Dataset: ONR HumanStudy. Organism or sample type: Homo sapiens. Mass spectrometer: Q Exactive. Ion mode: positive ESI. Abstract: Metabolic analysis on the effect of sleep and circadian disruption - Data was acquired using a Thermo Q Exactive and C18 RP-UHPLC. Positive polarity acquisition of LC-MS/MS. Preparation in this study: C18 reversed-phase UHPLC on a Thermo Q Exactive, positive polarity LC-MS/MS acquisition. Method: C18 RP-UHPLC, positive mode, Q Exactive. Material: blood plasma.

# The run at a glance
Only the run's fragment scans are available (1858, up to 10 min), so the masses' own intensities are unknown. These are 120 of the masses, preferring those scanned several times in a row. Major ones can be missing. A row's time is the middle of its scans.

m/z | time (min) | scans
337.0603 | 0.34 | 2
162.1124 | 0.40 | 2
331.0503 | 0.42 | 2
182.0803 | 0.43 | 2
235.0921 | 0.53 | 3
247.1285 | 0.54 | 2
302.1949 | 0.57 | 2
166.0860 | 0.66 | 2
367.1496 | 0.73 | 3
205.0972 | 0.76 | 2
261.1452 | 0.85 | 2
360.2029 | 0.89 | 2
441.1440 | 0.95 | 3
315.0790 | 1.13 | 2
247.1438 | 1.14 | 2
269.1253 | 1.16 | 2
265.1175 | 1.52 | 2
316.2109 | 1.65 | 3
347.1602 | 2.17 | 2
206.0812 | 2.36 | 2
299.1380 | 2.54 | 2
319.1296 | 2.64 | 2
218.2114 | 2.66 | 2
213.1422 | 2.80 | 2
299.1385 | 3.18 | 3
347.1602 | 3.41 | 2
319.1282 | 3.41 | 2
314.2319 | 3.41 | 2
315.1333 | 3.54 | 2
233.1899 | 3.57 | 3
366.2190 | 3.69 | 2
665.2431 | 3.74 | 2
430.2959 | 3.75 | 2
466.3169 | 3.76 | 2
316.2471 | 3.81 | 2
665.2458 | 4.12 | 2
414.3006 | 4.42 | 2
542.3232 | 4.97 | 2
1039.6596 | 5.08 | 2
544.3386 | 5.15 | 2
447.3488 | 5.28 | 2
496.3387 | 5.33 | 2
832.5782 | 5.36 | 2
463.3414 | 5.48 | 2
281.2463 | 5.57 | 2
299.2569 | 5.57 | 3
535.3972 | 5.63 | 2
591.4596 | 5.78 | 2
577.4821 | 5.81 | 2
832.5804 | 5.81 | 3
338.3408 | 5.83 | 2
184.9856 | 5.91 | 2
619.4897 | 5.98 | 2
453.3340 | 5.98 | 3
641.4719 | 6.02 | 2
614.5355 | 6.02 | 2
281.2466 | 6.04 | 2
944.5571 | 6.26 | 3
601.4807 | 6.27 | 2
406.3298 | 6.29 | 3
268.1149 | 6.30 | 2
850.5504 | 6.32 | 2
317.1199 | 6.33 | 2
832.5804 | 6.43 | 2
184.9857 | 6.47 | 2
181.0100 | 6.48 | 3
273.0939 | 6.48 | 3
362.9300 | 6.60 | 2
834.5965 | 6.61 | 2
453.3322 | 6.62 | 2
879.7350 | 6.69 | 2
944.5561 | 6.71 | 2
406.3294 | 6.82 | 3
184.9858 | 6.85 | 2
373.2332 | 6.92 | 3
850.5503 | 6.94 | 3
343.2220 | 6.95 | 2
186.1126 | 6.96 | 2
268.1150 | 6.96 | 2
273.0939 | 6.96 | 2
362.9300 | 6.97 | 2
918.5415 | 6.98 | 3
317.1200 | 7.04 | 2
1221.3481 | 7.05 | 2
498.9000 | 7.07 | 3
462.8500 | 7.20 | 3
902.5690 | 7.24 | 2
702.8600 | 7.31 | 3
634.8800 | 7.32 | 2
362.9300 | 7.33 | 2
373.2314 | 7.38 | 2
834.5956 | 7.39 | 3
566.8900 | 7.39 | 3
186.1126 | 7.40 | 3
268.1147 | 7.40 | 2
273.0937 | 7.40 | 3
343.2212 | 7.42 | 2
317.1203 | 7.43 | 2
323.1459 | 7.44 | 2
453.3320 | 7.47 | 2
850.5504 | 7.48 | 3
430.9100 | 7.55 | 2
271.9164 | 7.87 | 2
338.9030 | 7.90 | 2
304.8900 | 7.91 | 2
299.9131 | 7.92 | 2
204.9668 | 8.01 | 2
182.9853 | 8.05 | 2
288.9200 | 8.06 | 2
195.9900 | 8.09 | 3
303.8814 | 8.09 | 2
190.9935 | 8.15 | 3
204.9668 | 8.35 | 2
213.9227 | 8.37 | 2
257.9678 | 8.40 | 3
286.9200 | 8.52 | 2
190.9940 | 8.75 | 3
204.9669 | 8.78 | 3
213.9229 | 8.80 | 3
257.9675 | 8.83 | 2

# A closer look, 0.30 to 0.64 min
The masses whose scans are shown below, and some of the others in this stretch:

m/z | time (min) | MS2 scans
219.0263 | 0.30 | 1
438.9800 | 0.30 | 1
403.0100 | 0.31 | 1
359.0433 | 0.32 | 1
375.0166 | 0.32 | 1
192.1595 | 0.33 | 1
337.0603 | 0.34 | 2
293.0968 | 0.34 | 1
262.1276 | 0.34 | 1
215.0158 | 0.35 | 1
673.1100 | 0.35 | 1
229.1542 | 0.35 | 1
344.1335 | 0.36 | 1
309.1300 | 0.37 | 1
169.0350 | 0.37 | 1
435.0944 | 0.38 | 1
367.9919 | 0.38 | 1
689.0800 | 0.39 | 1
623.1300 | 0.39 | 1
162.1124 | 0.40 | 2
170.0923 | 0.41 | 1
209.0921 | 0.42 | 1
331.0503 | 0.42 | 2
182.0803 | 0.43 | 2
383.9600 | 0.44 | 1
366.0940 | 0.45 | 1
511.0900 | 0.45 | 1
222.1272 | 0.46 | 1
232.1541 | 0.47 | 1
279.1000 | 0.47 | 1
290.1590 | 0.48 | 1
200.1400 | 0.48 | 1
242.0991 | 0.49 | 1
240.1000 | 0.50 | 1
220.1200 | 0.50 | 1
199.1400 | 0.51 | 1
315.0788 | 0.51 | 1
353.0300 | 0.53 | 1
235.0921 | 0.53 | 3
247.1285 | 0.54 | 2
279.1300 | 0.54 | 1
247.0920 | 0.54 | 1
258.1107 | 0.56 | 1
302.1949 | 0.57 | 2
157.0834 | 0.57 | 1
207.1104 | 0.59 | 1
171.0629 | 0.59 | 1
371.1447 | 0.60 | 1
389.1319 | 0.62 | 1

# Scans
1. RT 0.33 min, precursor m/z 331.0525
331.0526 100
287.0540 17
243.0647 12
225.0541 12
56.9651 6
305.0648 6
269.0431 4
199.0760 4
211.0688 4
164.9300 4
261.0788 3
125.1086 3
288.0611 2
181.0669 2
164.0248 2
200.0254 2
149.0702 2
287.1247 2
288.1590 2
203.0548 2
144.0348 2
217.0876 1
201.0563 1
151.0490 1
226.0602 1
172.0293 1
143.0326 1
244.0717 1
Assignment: Best ion formula, uncertain: C10H16KN2O8+. This ion alone may not settle the call.

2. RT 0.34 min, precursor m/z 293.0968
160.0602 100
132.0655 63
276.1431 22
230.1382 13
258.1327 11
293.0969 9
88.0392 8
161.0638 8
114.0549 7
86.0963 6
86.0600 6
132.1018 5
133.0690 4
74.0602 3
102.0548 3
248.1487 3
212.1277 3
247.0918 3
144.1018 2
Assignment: [M+H]+, C10H16N2O8, O=C(O)CN(CCN(CC(=O)O)CC(=O)O)CC(=O)O, EDTA [level 2]. Class: Organic acids and derivatives > Carboxylic acids and derivatives.
Fragment ions:
86.0600 C4H8NO+
88.0392 C3H6NO2+
102.0548 C4H8NO2+
114.0549 C5H8NO2+
132.0655 C5H10NO3+
132.1018 C6H14NO2+
160.0602 C6H10NO4+
247.0918 C9H15N2O6+ (CH2O2 lost)
293.0969 C10H17N2O8+ precursor

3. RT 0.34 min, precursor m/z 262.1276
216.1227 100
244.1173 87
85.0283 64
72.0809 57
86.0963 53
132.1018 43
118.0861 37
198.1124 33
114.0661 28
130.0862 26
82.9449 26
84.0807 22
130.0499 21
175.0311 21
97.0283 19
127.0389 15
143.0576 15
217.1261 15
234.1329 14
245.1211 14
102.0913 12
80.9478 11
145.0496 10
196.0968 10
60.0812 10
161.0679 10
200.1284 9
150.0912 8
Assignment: Level 3: CAR 4:1;O2 | C11H19NO6 | [M+H]+.
Fragment ions:
60.0812 C3H10N+
72.0809 C4H10N+
84.0807 C5H10N+
85.0283 C4H5O2+
86.0963 C5H12N+
97.0283 C5H5O2+
102.0913 C5H12NO+
118.0861 C5H12NO2+
127.0389 C6H7O3+
130.0499 C5H8NO3+
130.0862 C6H12NO2+
132.1018 C6H14NO2+
145.0496 C6H9O4+
150.0912 C9H12NO+
196.0968 C10H14NO3+
198.1124 C10H16NO3+ (CH2O2 + H2O lost)
200.1284 C10H18NO3+ (CH2O3 lost)
216.1227 C10H18NO4+ (CH2O2 lost)
234.1329 C10H20NO5+ (CO lost)
244.1173 C11H18NO5+ (H2O lost)

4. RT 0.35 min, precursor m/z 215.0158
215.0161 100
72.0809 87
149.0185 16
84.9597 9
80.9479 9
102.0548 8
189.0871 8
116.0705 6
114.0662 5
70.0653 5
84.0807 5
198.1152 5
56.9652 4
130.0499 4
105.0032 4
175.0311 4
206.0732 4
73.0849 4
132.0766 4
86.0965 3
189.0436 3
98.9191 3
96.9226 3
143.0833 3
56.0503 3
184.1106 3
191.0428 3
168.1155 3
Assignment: Best ion formula, uncertain: C6H8NaO7+. A better scan would help confirm this.

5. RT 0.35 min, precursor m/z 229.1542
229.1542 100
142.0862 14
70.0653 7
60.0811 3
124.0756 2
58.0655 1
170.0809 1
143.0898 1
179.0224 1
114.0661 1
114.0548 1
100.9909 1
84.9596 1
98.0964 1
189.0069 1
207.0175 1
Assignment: Tentatively Tmap, CC(C(=O)N1CCCC1C(=O)[O-])[N+](C)(C)C (C11H21N2O3, [M]+). Class: Carboxylic acids and derivatives.
Fragment ions:
58.0655 C3H8N+
60.0811 C3H10N+
70.0653 C4H8N+
114.0548 C5H8NO2+
124.0756 C7H10NO+
142.0862 C7H12NO2+ (C4H9NO lost)
170.0809 C8H12NO3+ (C3H9N lost)
229.1542 C11H21N2O3+ precursor
Possible structures for C11H20N2O3 [M]+ (probability):
Tmap, CC(C(=O)N1CCCC1C(=O)[O-])[N+](C)(C)C 0.70
something else 0.30

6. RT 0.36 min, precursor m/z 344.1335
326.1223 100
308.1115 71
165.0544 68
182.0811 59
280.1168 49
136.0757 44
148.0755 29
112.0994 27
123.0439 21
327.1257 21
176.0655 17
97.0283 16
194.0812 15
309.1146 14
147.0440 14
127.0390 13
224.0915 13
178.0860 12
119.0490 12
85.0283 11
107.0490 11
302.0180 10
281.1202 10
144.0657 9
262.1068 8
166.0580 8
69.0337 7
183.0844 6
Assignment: Ion C15H22NO8+, likely [M+H]+ of C15H21NO8; structure open. Class: Carboxylic acids and derivatives.
Fragment ions:
69.0337 C4H5O+
85.0283 C4H5O2+
97.0283 C5H5O2+
107.0490 C7H7O+
119.0490 C8H7O+
123.0439 C7H7O2+
127.0390 C6H7O3+
136.0757 C8H10NO+
144.0657 C6H10NO3+
147.0440 C9H7O2+
148.0755 C9H10NO+
165.0544 C9H9O3+
178.0860 C10H12NO2+
182.0811 C9H12NO3+
194.0812 C10H12NO3+
224.0915 C11H14NO4+
262.1068 C14H16NO4+
280.1168 C14H18NO5+ (CH2O2 + H2O lost)
308.1115 C15H18NO6+ (2 H2O lost)
326.1223 C15H20NO7+ (H2O lost)
Possible structures for C15H21NO8 [M+H]+ (probability):
N-(1-deoxy-fructopyranos-1-yl)-tyrosine betaine, O=C(O)C(Cc1ccc(O)cc1)NCC1(O)OCC(O)C(O)C1O 0.18
N-Fructosyl tyrosine, O=C(O)C(Cc1ccc(O)cc1)NCC1(O)OC(CO)C(O)C1O 0.17
O=C(O)C(Cc1ccc(O)cc1)NCC(=O)C(O)C(O)C(O)CO 0.03
something else 0.62

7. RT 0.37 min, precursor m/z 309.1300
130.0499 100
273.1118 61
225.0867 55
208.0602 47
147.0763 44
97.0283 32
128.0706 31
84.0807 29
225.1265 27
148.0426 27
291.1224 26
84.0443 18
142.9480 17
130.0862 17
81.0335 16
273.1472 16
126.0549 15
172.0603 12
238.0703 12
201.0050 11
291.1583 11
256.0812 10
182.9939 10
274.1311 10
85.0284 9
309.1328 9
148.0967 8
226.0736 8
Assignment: Ion C11H21N2O8+, likely [M+H]+ of C11H20N2O8; structure open. Class: Carboxylic acids and derivatives.
Fragment ions:
81.0335 C5H5O+
84.0443 C4H6NO+
84.0807 C5H10N+
85.0284 C4H5O2+
97.0283 C5H5O2+
126.0549 C6H8NO2+
128.0706 C6H10NO2+
130.0499 C5H8NO3+
130.0862 C6H12NO2+
147.0763 C5H11N2O3+
148.0967 C6H14NO3+
172.0603 C7H10NO4+
208.0602 C10H10NO4+
225.0867 C10H13N2O4+
238.0703 C11H12NO5+
256.0812 C11H14NO6+ (2 H2O + NH3 lost)
309.1328 C11H21N2O8+ precursor
Possible structures for C11H20N2O8 [M+H]+ (probability):
NC(=O)CCC(NCC(=O)C(O)C(O)C(O)CO)C(=O)O 0.48
something else 0.52

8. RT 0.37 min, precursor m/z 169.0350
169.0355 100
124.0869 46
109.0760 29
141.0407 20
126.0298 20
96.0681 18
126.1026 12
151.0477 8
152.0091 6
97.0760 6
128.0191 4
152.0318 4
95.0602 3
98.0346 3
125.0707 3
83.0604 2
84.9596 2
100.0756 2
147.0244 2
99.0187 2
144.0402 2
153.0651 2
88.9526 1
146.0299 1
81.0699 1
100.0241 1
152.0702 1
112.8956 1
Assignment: The ion is C5H5N4O3+.

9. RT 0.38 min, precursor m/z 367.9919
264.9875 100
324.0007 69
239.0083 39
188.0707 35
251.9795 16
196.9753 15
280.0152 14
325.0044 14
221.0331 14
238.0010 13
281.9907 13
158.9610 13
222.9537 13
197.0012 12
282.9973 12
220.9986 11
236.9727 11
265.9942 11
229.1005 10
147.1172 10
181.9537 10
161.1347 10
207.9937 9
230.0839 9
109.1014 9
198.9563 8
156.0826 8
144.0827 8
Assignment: Reads as metal adduct ion. A better scan would help confirm this.

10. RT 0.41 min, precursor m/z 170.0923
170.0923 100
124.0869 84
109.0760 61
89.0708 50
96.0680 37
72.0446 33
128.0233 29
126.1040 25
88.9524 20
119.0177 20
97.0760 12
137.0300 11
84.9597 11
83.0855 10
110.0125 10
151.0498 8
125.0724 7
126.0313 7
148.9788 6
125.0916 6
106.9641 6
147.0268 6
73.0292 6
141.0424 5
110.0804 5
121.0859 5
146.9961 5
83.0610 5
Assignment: Tentatively 3-methylhistidine, Cn1cncc1CC(N)C(=O)O (C7H11N3O2, [M+H]+). Class: Carboxylic acids and derivatives.
Fragment ions:
72.0446 C3H6NO+ (C4H6N2O lost)
73.0292 C3H5O2+ (C4H7N3 lost)
83.0610 C4H7N2+ (C3H5NO2 lost)
83.0855 C6H11+ (CHN3O2 lost)
89.0708 C3H9N2O+ (C4H3NO lost)
97.0760 C5H9N2+ (C2H3NO2 lost)
109.0760 C6H9N2+ (CH3NO2 lost)
124.0869 C6H10N3+ (CH2O2 lost)
170.0923 C7H12N3O2+ precursor
Possible structures for C7H11N3O2 [M+H]+ (probability):
3-methylhistidine, Cn1cncc1CC(N)C(=O)O 0.57
1-Methyl-L-histidine, Cn1cnc(CC(N)C(=O)O)c1 0.24
something else 0.19

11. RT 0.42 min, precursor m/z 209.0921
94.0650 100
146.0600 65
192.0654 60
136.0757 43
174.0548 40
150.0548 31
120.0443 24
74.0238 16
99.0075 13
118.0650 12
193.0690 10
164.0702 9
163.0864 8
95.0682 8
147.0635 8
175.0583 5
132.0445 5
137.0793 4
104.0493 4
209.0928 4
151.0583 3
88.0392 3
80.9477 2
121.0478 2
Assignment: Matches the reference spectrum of Kynurenine. Formula C10H12N2O3, ion [M+H]+, structure Nc1ccccc1C(=O)CC(N)C(=O)O.
Fragment ions:
74.0238 C2H4NO2+
88.0392 C3H6NO2+
94.0650 C6H8N+
99.0075 C4H3O3+
104.0493 C7H6N+
118.0650 C8H8N+ (C2H5NO3 lost)
120.0443 C7H6NO+ (C3H7NO2 lost)
132.0445 C8H6NO+ (C2H7NO2 lost)
136.0757 C8H10NO+ (C2H3NO2 lost)
146.0600 C9H8NO+ (CH5NO2 lost)
150.0548 C8H8NO2+ (C2H5NO lost)
163.0864 C9H11N2O+ (CH2O2 lost)
164.0702 C9H10NO2+ (CH3NO lost)
174.0548 C10H8NO2+ (H2O + NH3 lost)
192.0654 C10H10NO3+ (NH3 lost)
209.0928 C10H13N2O3+ precursor

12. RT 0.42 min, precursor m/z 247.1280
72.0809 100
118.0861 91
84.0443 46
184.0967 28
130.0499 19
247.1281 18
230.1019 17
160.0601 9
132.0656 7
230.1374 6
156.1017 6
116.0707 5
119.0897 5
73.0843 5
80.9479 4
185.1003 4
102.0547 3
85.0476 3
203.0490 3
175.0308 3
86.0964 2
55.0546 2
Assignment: Tentatively gamma-glutamylvaline, CC(C)C(NC(=O)CCC(N)C(=O)O)C(=O)O (C10H18N2O5, [M+H]+). Class: Carboxylic acids and derivatives.
Fragment ions:
72.0809 C4H10N+
84.0443 C4H6NO+
116.0707 C5H10NO2+
118.0861 C5H12NO2+
130.0499 C5H8NO3+
132.0656 C5H10NO3+
156.1017 C8H14NO2+ (C2H5NO3 lost)
160.0601 C6H10NO4+ (C4H9NO lost)
184.0967 C9H14NO3+ (CH5NO2 lost)
230.1019 C10H16NO5+ (NH3 lost)
247.1281 C10H19N2O5+ precursor
Possible structures for C10H18N2O5 [M+H]+ (probability):
gamma-glutamylvaline, CC(C)C(NC(=O)CCC(N)C(=O)O)C(=O)O 0.70
2-amino-5-[[(1S)-1-carboxybutyl]amino]-5-oxopentanoic acid, CCCC(NC(=O)CCC(N)C(=O)O)C(=O)O 0.04
something else 0.26

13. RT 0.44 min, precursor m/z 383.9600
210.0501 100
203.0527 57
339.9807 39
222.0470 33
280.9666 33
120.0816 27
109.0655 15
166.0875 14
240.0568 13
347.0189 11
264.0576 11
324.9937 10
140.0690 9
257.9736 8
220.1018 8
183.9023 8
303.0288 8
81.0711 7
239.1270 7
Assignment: Fragments with one fitting formula: 120.0816 C8H10N+, 109.0655 C7H9O+.

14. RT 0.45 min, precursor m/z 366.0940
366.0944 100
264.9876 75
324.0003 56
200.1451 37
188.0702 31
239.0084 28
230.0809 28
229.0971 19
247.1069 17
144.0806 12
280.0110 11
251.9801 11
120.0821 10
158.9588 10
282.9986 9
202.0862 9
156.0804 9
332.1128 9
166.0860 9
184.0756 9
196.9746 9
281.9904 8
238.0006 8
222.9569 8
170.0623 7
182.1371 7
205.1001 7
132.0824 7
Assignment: Fragments with one fitting formula: 156.0804 C11H10N+, 144.0806 C10H10N+.

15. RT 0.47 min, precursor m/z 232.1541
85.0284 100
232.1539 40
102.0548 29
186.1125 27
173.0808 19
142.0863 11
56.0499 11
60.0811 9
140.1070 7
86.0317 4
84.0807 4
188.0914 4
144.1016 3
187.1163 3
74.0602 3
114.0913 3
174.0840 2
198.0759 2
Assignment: Fragments are those of a acylcarnitine. Mass fits CAR 4:0, C11H21NO4, as [M+H]+.
Fragment ions:
56.0499 C3H6N+
60.0811 C3H10N+
85.0284 C4H5O2+
102.0548 C4H8NO2+
140.1070 C8H14NO+ (C3H8O3 lost)
142.0863 C7H12NO2+ (C4H10O2 lost)
173.0808 C8H13O4+ (C3H9N lost)
186.1125 C9H16NO3+ (C2H6O lost)
232.1539 C11H22NO4+ precursor

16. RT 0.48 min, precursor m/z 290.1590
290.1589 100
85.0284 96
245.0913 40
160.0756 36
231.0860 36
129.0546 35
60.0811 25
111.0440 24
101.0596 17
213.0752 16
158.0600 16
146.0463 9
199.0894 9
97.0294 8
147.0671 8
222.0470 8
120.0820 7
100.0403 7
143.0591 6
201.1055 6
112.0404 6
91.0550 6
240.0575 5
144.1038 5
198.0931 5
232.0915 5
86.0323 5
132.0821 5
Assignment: acylcarnitine; CAR 6:1;O2; C13H23NO6; [M+H]+.
Fragment ions:
60.0811 C3H10N+
85.0284 C4H5O2+
91.0550 C7H7+
97.0294 C5H5O2+
100.0403 C4H6NO2+
101.0596 C5H9O2+
111.0440 C6H7O2+
129.0546 C6H9O3+
158.0600 C10H8NO+
160.0756 C10H10NO+
213.0752 C10H13O5+
231.0860 C10H15O6+ (C3H9N lost)
290.1589 C13H24NO6+ precursor

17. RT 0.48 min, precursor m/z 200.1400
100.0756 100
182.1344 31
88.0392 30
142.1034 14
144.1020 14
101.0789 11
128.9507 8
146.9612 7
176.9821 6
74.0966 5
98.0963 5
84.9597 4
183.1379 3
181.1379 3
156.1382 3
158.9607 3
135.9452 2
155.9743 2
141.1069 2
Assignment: Fragments with one fitting formula: 88.0392 C3H6NO2+, 74.0966 C4H12N+.

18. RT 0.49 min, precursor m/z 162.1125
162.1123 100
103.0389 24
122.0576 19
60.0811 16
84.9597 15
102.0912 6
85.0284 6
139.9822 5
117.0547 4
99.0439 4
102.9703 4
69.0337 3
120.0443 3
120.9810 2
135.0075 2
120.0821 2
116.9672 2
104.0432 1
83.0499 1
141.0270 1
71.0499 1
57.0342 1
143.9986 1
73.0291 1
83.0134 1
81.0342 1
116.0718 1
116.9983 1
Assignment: The ion is C7H16NO3+.
Fragment ions:
57.0342 C3H5O+
60.0811 C3H10N+
69.0337 C4H5O+
71.0499 C4H7O+ (C3H9NO2 lost)
73.0291 C3H5O2+ (C4H11NO lost)
81.0342 C5H5O+
83.0134 C4H3O2+
83.0499 C5H7O+
85.0284 C4H5O2+
99.0439 C5H7O2+
102.0912 C5H12NO+ (C2H4O2 lost)
103.0389 C4H7O3+ (C3H9N lost)
117.0547 C5H9O3+ (C2H7N lost)
162.1123 C7H16NO3+ precursor

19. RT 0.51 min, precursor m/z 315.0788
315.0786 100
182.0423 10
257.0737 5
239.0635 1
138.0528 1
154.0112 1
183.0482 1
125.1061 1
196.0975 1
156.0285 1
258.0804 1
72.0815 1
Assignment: Neutral formula C10H16N2O8 ([M+Na]+); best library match EDTA, SMILES C(C(=O)O)N(CCN(CC(=O)O)CC(=O)O)CC(=O)O.
Fragment ions:
72.0815 C4H10N+
138.0528 C5H9NNaO2+
154.0112 C4H5NNaO4+
156.0285 C6H6NO4+
182.0423 C6H9NNaO4+
239.0635 C8H12N2NaO5+ (C2H4O3 lost)
257.0737 C8H14N2NaO6+ (C2H2O2 lost)
315.0786 C10H16N2NaO8+ precursor

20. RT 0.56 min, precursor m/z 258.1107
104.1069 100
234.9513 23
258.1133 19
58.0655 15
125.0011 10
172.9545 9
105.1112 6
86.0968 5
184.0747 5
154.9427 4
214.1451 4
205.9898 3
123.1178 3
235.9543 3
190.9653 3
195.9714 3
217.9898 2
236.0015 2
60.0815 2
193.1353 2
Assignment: The ion is C8H21NO6P+.
Fragment ions:
58.0655 C3H8N+
86.0968 C5H12N+
104.1069 C5H14NO+

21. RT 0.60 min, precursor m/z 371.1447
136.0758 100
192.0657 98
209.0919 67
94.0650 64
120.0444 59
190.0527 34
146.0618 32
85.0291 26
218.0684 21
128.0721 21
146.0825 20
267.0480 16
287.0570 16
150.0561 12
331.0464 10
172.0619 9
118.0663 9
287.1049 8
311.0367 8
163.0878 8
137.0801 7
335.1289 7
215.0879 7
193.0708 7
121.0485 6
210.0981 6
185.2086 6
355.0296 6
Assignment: Ion C16H23N2O8+, likely [M+H]+ of C16H22N2O8; structure open.
Fragment ions:
85.0291 C4H5O2+
94.0650 C6H8N+
120.0444 C7H6NO+
136.0758 C8H10NO+
192.0657 C10H10NO3+
209.0919 C10H13N2O3+
215.0879 C5H15N2O7+
218.0684 C11H10N2O3+•
267.0480 C12H11O7+
Possible structures for C16H22N2O8 [M+H]+ (probability):
NC(CC(=O)c1ccccc1NC1OC(CO)C(O)C(O)C1O)C(=O)O 0.19
Nc1ccccc1C(=O)CC(NC1OC(CO)C(O)C(O)C1O)C(=O)O (in silico) 0.09
Nc1ccccc1C(=O)CC(NCC(=O)C(O)C(O)C(O)CO)C(=O)O (in silico) 0.03
something else 0.69

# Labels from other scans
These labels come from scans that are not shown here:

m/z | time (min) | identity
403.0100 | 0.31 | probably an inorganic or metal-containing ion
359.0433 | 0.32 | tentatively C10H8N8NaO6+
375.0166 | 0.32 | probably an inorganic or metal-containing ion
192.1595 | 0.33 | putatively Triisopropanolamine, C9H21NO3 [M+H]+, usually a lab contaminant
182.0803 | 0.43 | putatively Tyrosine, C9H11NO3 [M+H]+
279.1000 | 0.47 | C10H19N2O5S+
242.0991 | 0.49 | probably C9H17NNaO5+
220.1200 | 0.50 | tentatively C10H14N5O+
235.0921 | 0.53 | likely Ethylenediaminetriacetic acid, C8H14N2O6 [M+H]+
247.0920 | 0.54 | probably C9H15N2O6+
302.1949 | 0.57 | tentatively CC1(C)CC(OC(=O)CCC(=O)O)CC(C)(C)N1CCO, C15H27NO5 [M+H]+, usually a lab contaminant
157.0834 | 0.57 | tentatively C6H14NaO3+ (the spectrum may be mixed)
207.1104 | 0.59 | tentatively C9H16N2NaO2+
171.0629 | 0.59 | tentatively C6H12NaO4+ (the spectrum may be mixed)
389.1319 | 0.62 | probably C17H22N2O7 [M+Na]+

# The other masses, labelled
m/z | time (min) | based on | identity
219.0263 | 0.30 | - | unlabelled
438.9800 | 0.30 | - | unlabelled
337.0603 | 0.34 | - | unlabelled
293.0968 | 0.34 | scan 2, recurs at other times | putatively EDTA, C10H16N2O8 [M+H]+, usually a lab contaminant (perhaps background, or a peak's tail)
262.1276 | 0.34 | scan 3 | CAR 4:1;O2, C11H19NO6 [M+H]+
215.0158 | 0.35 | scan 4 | tentatively C6H8NaO7+
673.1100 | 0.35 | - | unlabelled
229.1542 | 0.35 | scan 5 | tentatively Tmap, C11H21N2O3 [M]+
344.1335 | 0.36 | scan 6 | probably C15H21NO8 [M+H]+
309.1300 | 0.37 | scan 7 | probably C11H20N2O8 [M+H]+
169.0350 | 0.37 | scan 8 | probably C5H5N4O3+
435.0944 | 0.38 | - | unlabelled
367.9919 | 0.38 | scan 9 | probably a metal adduct ion
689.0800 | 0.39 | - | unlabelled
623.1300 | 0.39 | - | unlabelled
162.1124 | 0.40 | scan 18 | C7H16NO3+
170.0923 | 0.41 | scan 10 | tentatively 3-methylhistidine, C7H11N3O2 [M+H]+
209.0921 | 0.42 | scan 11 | putatively Kynurenine, C10H12N2O3 [M+H]+
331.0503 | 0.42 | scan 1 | tentatively C10H16KN2O8+
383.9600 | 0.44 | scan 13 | unlabelled
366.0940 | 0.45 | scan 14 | unlabelled
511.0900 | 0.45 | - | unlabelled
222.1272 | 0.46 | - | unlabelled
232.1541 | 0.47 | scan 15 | CAR 4:0, C11H21NO4 [M+H]+
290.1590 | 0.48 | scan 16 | CAR 6:1;O2, C13H23NO6 [M+H]+
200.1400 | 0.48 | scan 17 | unlabelled
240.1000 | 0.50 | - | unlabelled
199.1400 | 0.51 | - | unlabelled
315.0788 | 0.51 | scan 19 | putatively EDTA, C10H16N2O8 [M+Na]+, usually a lab contaminant
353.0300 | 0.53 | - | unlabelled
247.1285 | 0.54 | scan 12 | tentatively gamma-glutamylvaline, C10H18N2O5 [M+H]+
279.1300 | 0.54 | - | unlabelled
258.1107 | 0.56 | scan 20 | C8H21NO6P+
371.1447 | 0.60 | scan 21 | probably C16H22N2O8 [M+H]+